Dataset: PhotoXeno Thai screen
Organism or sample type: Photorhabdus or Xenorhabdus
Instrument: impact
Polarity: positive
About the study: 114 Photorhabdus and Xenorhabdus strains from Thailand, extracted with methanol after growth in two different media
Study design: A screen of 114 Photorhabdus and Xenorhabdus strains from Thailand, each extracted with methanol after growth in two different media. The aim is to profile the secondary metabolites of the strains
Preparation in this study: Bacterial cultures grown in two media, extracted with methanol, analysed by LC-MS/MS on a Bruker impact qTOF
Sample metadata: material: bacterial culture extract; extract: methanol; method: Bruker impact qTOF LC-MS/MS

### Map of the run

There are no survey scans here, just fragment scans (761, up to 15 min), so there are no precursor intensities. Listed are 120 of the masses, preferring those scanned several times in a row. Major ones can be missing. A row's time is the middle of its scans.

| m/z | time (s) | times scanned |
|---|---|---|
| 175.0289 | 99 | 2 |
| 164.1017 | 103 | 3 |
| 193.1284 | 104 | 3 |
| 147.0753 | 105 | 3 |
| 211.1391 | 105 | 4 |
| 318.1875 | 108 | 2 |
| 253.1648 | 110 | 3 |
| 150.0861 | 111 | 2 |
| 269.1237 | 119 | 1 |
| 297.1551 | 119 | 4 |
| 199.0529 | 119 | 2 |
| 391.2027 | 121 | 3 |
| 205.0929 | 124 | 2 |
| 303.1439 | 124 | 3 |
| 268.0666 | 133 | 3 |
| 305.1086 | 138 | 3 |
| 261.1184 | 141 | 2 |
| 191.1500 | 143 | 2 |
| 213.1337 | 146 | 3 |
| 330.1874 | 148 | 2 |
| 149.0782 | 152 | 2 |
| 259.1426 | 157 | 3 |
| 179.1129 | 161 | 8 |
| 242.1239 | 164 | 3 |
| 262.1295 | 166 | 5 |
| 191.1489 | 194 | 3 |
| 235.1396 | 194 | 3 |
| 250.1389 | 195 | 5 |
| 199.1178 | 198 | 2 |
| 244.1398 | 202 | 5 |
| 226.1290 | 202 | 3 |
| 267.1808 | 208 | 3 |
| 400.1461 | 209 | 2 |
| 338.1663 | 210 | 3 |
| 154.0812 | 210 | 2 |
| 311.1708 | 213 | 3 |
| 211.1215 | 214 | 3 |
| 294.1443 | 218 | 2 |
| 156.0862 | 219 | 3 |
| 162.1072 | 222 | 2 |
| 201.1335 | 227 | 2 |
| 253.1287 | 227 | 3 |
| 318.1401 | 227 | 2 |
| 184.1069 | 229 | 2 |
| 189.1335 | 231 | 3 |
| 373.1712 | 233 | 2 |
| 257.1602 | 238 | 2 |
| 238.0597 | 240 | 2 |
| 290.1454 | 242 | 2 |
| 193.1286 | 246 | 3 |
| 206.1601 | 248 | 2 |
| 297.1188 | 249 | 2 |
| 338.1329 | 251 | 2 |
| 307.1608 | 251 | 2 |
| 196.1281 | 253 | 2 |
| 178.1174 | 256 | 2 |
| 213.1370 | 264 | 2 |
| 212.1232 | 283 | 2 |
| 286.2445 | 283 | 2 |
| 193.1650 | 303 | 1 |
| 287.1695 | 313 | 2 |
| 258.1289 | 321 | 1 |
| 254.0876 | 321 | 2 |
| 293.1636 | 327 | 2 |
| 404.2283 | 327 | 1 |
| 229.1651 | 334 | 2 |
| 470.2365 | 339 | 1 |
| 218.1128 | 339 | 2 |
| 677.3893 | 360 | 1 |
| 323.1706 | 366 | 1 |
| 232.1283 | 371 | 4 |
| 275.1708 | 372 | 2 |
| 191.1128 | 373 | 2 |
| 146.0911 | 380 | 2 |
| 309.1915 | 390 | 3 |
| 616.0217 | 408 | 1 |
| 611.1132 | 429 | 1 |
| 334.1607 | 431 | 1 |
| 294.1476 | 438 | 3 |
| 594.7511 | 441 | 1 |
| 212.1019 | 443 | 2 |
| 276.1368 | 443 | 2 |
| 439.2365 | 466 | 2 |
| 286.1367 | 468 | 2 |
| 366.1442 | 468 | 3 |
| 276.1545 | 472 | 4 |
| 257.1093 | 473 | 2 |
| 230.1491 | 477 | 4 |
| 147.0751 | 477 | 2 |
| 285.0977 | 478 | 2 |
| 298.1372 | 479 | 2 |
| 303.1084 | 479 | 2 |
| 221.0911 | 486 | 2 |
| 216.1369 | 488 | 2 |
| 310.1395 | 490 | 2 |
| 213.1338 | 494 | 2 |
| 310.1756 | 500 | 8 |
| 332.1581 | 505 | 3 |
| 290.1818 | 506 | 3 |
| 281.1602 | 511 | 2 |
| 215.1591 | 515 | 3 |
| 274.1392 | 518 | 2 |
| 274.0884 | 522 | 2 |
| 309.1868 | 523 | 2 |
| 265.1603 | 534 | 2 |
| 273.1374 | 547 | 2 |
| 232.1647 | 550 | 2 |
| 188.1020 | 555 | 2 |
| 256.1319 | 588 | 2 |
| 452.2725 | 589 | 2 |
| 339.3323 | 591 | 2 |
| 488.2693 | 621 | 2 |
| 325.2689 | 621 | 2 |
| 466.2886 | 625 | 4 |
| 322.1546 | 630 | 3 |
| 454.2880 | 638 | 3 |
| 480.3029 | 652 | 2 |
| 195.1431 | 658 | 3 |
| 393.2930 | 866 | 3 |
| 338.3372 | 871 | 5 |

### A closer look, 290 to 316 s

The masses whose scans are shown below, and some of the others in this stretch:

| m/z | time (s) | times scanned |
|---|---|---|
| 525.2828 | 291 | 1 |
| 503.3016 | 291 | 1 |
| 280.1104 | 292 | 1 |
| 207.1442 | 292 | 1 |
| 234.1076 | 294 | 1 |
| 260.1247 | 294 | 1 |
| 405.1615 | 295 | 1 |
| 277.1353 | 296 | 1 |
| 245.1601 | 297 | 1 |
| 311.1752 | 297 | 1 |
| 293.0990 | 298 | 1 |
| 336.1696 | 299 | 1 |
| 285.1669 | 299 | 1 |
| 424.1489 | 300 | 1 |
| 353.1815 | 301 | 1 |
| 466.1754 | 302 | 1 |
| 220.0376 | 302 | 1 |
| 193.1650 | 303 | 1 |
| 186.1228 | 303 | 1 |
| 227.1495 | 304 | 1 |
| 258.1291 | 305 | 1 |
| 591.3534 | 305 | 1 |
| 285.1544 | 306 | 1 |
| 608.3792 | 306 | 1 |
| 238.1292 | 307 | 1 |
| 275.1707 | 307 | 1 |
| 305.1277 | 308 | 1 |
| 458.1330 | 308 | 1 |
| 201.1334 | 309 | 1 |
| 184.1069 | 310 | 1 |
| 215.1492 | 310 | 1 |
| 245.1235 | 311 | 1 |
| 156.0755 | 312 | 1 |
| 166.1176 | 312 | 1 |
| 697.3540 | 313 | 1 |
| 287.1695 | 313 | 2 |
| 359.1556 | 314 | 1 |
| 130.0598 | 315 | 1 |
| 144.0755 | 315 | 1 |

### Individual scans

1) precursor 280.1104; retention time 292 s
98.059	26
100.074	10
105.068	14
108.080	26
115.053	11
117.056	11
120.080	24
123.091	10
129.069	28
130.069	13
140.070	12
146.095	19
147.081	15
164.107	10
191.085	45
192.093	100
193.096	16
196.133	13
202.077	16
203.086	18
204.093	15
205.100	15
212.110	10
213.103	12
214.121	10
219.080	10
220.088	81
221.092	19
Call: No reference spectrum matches. Candidate ion formulas, none certain: C13H18N3O2S+, score 0.43. Precursor loses C2H4O2 to 220.088.

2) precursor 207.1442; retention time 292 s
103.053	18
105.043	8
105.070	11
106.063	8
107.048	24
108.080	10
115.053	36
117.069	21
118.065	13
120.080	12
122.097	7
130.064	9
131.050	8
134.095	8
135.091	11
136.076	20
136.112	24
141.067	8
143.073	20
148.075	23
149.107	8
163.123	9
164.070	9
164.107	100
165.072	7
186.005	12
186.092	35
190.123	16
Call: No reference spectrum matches. Formula: undetermined.

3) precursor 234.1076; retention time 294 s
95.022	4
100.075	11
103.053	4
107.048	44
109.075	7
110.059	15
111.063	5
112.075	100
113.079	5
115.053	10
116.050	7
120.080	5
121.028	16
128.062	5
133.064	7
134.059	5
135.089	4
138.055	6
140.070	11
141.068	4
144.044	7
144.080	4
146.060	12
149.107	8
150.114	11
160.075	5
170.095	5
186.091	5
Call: Best ion formula, uncertain: C11H17NNaO3+. This ion alone may not settle the call. Confidence 0.57.
Fragment ions:
- 100.075 = C5H10NO+
- 103.053 = C8H7+
- 107.048 = C7H7O+
- 110.059 = C6H8NO+
- 112.075 = C6H10NO+
- 115.053 = C9H7+
- 116.050 = C8H6N+
- 120.080 = C8H10N+
- 121.028 = C7H5O2+
- 133.064 = C9H9O+
- 134.059 = C8H8NO+
- 138.055 = C7H8NO2+
- 140.070 = C7H10NO2+
- 146.060 = C9H8NO+
- 160.075 = C10H10NO+

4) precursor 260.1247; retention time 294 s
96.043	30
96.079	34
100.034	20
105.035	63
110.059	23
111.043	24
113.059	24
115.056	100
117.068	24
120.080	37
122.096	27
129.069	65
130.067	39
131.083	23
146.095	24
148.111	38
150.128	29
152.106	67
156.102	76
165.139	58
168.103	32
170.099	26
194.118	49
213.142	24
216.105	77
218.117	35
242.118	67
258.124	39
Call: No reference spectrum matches. Formula: undetermined. Precursor loses C2H2O to 218.117, C5H7NO3 to 131.083. Fragments with one fitting formula: 150.128 C10H16N+.

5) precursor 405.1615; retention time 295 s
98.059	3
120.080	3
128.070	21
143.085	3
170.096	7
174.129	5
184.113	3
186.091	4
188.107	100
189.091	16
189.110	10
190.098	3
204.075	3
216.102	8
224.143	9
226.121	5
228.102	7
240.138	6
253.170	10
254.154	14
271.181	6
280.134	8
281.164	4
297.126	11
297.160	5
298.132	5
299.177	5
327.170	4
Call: Best ion formula, uncertain: C18H26N2NaO7+. This ion alone may not settle the call. Confidence 0.62.
Fragment ions:
- 128.070 = C6H10NO2+
- 170.096 = C12H12N+
- 174.129 = C12H16N+
- 186.091 = C12H12NO+
- 188.107 = C12H14NO+
- 189.091 = C12H13O2+
- 216.102 = C13H14NO2+
- 224.143 = C16H18N+
- 228.102 = C14H14NO2+
- 240.138 = C16H18NO+
- 253.170 = C17H21N2+
- 254.154 = C17H20NO+
- 297.126 = C13H22NaO6+

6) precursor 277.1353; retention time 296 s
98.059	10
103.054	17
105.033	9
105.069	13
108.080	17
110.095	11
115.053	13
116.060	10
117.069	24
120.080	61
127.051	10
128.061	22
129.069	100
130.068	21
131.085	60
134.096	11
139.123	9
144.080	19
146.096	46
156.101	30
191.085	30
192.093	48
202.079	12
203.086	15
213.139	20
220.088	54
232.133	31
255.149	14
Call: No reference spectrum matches. Candidate ion formulas, none certain: C15H21N2OS+, score 0.26. Fragments with one fitting formula: 139.123 C8H15N2+.

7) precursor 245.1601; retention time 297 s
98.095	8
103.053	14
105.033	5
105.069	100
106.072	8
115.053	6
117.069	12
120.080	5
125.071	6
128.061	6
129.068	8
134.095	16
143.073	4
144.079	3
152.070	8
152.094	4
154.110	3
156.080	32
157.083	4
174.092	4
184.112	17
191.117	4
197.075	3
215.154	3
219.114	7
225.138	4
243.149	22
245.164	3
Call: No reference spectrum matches. Formula: undetermined. Fragments with one fitting formula: 98.095 C6H12N+.

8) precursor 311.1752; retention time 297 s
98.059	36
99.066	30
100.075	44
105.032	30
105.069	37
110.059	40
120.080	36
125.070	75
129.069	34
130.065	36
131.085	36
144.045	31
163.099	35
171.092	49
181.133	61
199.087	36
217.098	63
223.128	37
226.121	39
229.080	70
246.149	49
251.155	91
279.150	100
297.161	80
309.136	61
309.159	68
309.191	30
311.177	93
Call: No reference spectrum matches. Candidate ion formulas, none certain: C19H23N2O2+, score 0.19. Precursor loses CH4O to 279.150, C2H4O2 to 251.155.

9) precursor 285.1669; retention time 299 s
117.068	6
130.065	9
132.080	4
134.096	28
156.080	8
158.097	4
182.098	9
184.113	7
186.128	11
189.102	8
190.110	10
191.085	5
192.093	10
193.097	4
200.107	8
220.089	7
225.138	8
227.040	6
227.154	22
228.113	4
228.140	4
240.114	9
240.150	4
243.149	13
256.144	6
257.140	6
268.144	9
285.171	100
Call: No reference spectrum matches. Candidate ion formulas, none certain: C16H21N4O+, score 0.41.

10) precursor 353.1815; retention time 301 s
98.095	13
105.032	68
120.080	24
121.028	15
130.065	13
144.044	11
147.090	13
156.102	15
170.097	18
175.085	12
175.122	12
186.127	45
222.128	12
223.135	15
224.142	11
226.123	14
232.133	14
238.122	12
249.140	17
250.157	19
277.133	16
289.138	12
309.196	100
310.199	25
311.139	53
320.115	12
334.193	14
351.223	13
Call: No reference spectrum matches. Formula: undetermined. Precursor loses C5H7NO3 to 224.142. Fragments with one fitting formula: 98.095 C6H12N+.

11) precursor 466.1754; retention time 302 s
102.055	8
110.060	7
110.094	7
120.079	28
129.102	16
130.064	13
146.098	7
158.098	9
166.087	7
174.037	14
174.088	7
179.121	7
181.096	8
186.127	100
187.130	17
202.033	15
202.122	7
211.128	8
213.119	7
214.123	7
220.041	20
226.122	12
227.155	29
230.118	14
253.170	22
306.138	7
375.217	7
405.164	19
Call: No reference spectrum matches. Formula: undetermined. Fragments with one fitting formula: 102.055 C4H8NO2+.

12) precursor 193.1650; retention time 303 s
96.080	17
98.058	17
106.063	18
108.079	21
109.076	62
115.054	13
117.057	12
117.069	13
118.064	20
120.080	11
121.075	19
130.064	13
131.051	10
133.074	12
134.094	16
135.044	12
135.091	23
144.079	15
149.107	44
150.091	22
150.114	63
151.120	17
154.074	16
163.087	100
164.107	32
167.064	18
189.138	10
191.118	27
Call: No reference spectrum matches. Formula: undetermined.

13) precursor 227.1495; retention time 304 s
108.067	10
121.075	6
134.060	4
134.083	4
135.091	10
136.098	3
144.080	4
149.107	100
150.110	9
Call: C15H19N2+; most likely C15H18N2 as [M+H]+. No structure assigned. Confidence 0.79.
Fragment ions:
- 121.075 = C7H9N2+
- 135.091 = C8H11N2+
- 149.107 = C9H13N2+

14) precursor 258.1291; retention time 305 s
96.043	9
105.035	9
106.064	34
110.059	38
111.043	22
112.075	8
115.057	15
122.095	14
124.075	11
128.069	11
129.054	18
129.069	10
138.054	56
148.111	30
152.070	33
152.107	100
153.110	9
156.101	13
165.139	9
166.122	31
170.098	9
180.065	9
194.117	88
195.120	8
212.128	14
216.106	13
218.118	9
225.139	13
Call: Composition C12H20NO5+; not identified further. Confidence 0.99.
Fragment ions:
- 96.043 = C5H6NO+
- 106.064 = C7H8N+
- 110.059 = C6H8NO+
- 111.043 = C6H7O2+
- 112.075 = C6H10NO+
- 122.095 = C8H12N+
- 124.075 = C7H10NO+
- 128.069 = C6H10NO2+
- 129.054 = C6H9O3+
- 138.054 = C7H8NO2+
- 148.111 = C10H14N+
- 152.070 = C8H10NO2+
- 152.107 = C9H14NO+
- 156.101 = C8H14NO2+
- 166.122 = C10H16NO+
- 180.065 = C9H10NO3+
- 194.117 = C11H16NO2+
- 212.128 = C11H18NO3+

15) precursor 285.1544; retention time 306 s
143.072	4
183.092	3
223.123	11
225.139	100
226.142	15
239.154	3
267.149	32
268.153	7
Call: Probably not a sample metabolite as such: calcium adduct ion, CaC14H29OS+. Confidence 0.56.

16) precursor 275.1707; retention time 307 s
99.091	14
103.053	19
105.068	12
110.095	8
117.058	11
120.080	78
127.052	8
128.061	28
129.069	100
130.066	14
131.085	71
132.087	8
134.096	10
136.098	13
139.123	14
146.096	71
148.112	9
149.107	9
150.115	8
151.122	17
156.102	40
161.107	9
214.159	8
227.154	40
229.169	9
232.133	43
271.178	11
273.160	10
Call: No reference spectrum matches. Candidate ion formulas, none certain: C16H23N2O2+, score 0.46. Fragments with one fitting formula: 99.091 C5H11N2+.

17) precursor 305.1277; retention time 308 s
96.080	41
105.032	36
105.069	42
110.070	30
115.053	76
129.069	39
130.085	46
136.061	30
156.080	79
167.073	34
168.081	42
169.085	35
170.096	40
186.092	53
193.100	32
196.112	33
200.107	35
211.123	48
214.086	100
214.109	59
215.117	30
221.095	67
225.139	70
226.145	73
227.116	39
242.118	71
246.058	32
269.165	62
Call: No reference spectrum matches. Candidate ion formulas, none certain: C19H17N2O2+, score 0.17.

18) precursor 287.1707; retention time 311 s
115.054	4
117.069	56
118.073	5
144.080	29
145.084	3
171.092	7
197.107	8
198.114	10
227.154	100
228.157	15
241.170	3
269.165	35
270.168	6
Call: Best ion formula, uncertain: C17H23N2O2+. Confidence 0.69.
Fragment ions:
- 117.069 = C9H9+
- 171.092 = C11H11N2+
- 197.107 = C13H13N2+
- 227.154 = C15H19N2+
- 269.165 = C17H21N2O+

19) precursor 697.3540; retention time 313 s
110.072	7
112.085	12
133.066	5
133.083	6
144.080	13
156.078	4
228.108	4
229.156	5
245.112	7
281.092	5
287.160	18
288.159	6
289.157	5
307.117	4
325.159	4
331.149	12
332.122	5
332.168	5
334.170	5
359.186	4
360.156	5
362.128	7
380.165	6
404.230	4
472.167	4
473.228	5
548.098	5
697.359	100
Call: Best ion formula, uncertain: C30H58NaO16+. This ion alone may not settle the call. Confidence 0.71.
Fragment ions:
- 133.083 = C6H13O3+
- 307.117 = C16H19O6+
- 473.228 = C21H38NaO10+
- 697.359 = C30H58NaO16+ precursor

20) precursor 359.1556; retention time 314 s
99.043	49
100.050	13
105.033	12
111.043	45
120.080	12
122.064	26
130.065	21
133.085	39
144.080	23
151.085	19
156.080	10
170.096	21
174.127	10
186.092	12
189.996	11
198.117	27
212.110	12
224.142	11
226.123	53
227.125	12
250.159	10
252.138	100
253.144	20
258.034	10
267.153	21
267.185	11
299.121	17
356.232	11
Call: C19H23N2O5+; most likely C19H22N2O5 as [M+H]+. No structure assigned. Confidence 0.74.
Ranked candidates for C19H22N2O5 [M+H]+:
- O=C(O)CC1CCN(C(=O)C(=O)O)CC1CC1=NCCc2ccccc21 0.43
- not listed 0.57
Fragment ions:
- 99.043 = C5H7O2+
- 105.033 = C7H5O+
- 111.043 = C6H7O2+
- 120.080 = C8H10N+
- 130.065 = C9H8N+
- 151.085 = C8H11N2O+
- 156.080 = C11H10N+
- 170.096 = C12H12N+
- 174.127 = C12H16N+
- 186.092 = C12H12NO+
- 224.142 = C16H18N+
- 226.123 = C15H16NO+
- 250.159 = C18H20N+
- 252.138 = C17H18NO+

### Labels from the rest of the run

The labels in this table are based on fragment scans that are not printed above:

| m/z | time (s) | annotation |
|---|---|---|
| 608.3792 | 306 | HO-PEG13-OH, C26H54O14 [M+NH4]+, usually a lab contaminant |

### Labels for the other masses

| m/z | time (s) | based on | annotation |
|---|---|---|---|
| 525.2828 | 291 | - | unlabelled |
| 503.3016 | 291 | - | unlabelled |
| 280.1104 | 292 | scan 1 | unlabelled |
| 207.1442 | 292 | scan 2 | unlabelled |
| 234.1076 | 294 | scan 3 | tentatively C11H17NNaO3+ |
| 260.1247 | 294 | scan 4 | unlabelled |
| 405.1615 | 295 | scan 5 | tentatively C18H26N2NaO7+ |
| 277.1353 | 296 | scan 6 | unlabelled |
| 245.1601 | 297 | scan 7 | unlabelled |
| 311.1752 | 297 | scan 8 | unlabelled |
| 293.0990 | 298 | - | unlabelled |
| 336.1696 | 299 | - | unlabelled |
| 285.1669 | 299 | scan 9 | unlabelled |
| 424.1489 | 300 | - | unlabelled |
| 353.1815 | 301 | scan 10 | unlabelled |
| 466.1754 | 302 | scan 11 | unlabelled |
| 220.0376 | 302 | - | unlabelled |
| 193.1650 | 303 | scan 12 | unlabelled |
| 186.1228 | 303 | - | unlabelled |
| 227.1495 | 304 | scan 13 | probably C15H18N2 [M+H]+ |
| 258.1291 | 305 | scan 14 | C12H20NO5+ |
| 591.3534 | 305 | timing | probably [M+H]+ of the molecule that gives 608.3792 (HO-PEG13-OH), usually a lab contaminant |
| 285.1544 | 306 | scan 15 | probably a calcium adduct ion |
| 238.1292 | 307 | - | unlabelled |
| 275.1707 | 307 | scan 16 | unlabelled |
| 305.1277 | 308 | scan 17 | unlabelled |
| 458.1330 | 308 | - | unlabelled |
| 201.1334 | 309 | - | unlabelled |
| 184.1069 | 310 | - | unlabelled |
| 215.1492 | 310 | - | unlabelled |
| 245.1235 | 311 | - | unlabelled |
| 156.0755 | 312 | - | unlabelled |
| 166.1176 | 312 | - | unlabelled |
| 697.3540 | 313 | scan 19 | tentatively C30H58NaO16+ |
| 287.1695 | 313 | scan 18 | tentatively C17H23N2O2+ |
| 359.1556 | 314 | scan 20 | probably C19H22N2O5 [M+H]+ |
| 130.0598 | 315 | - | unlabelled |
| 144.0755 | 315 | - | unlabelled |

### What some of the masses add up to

- At 306 s, 2 masses probably come from one molecule, HO-PEG13-OH (C26H54O14), usually a lab contaminant: 608.3792 [M+NH4]+ and 591.3534 [M+H]+.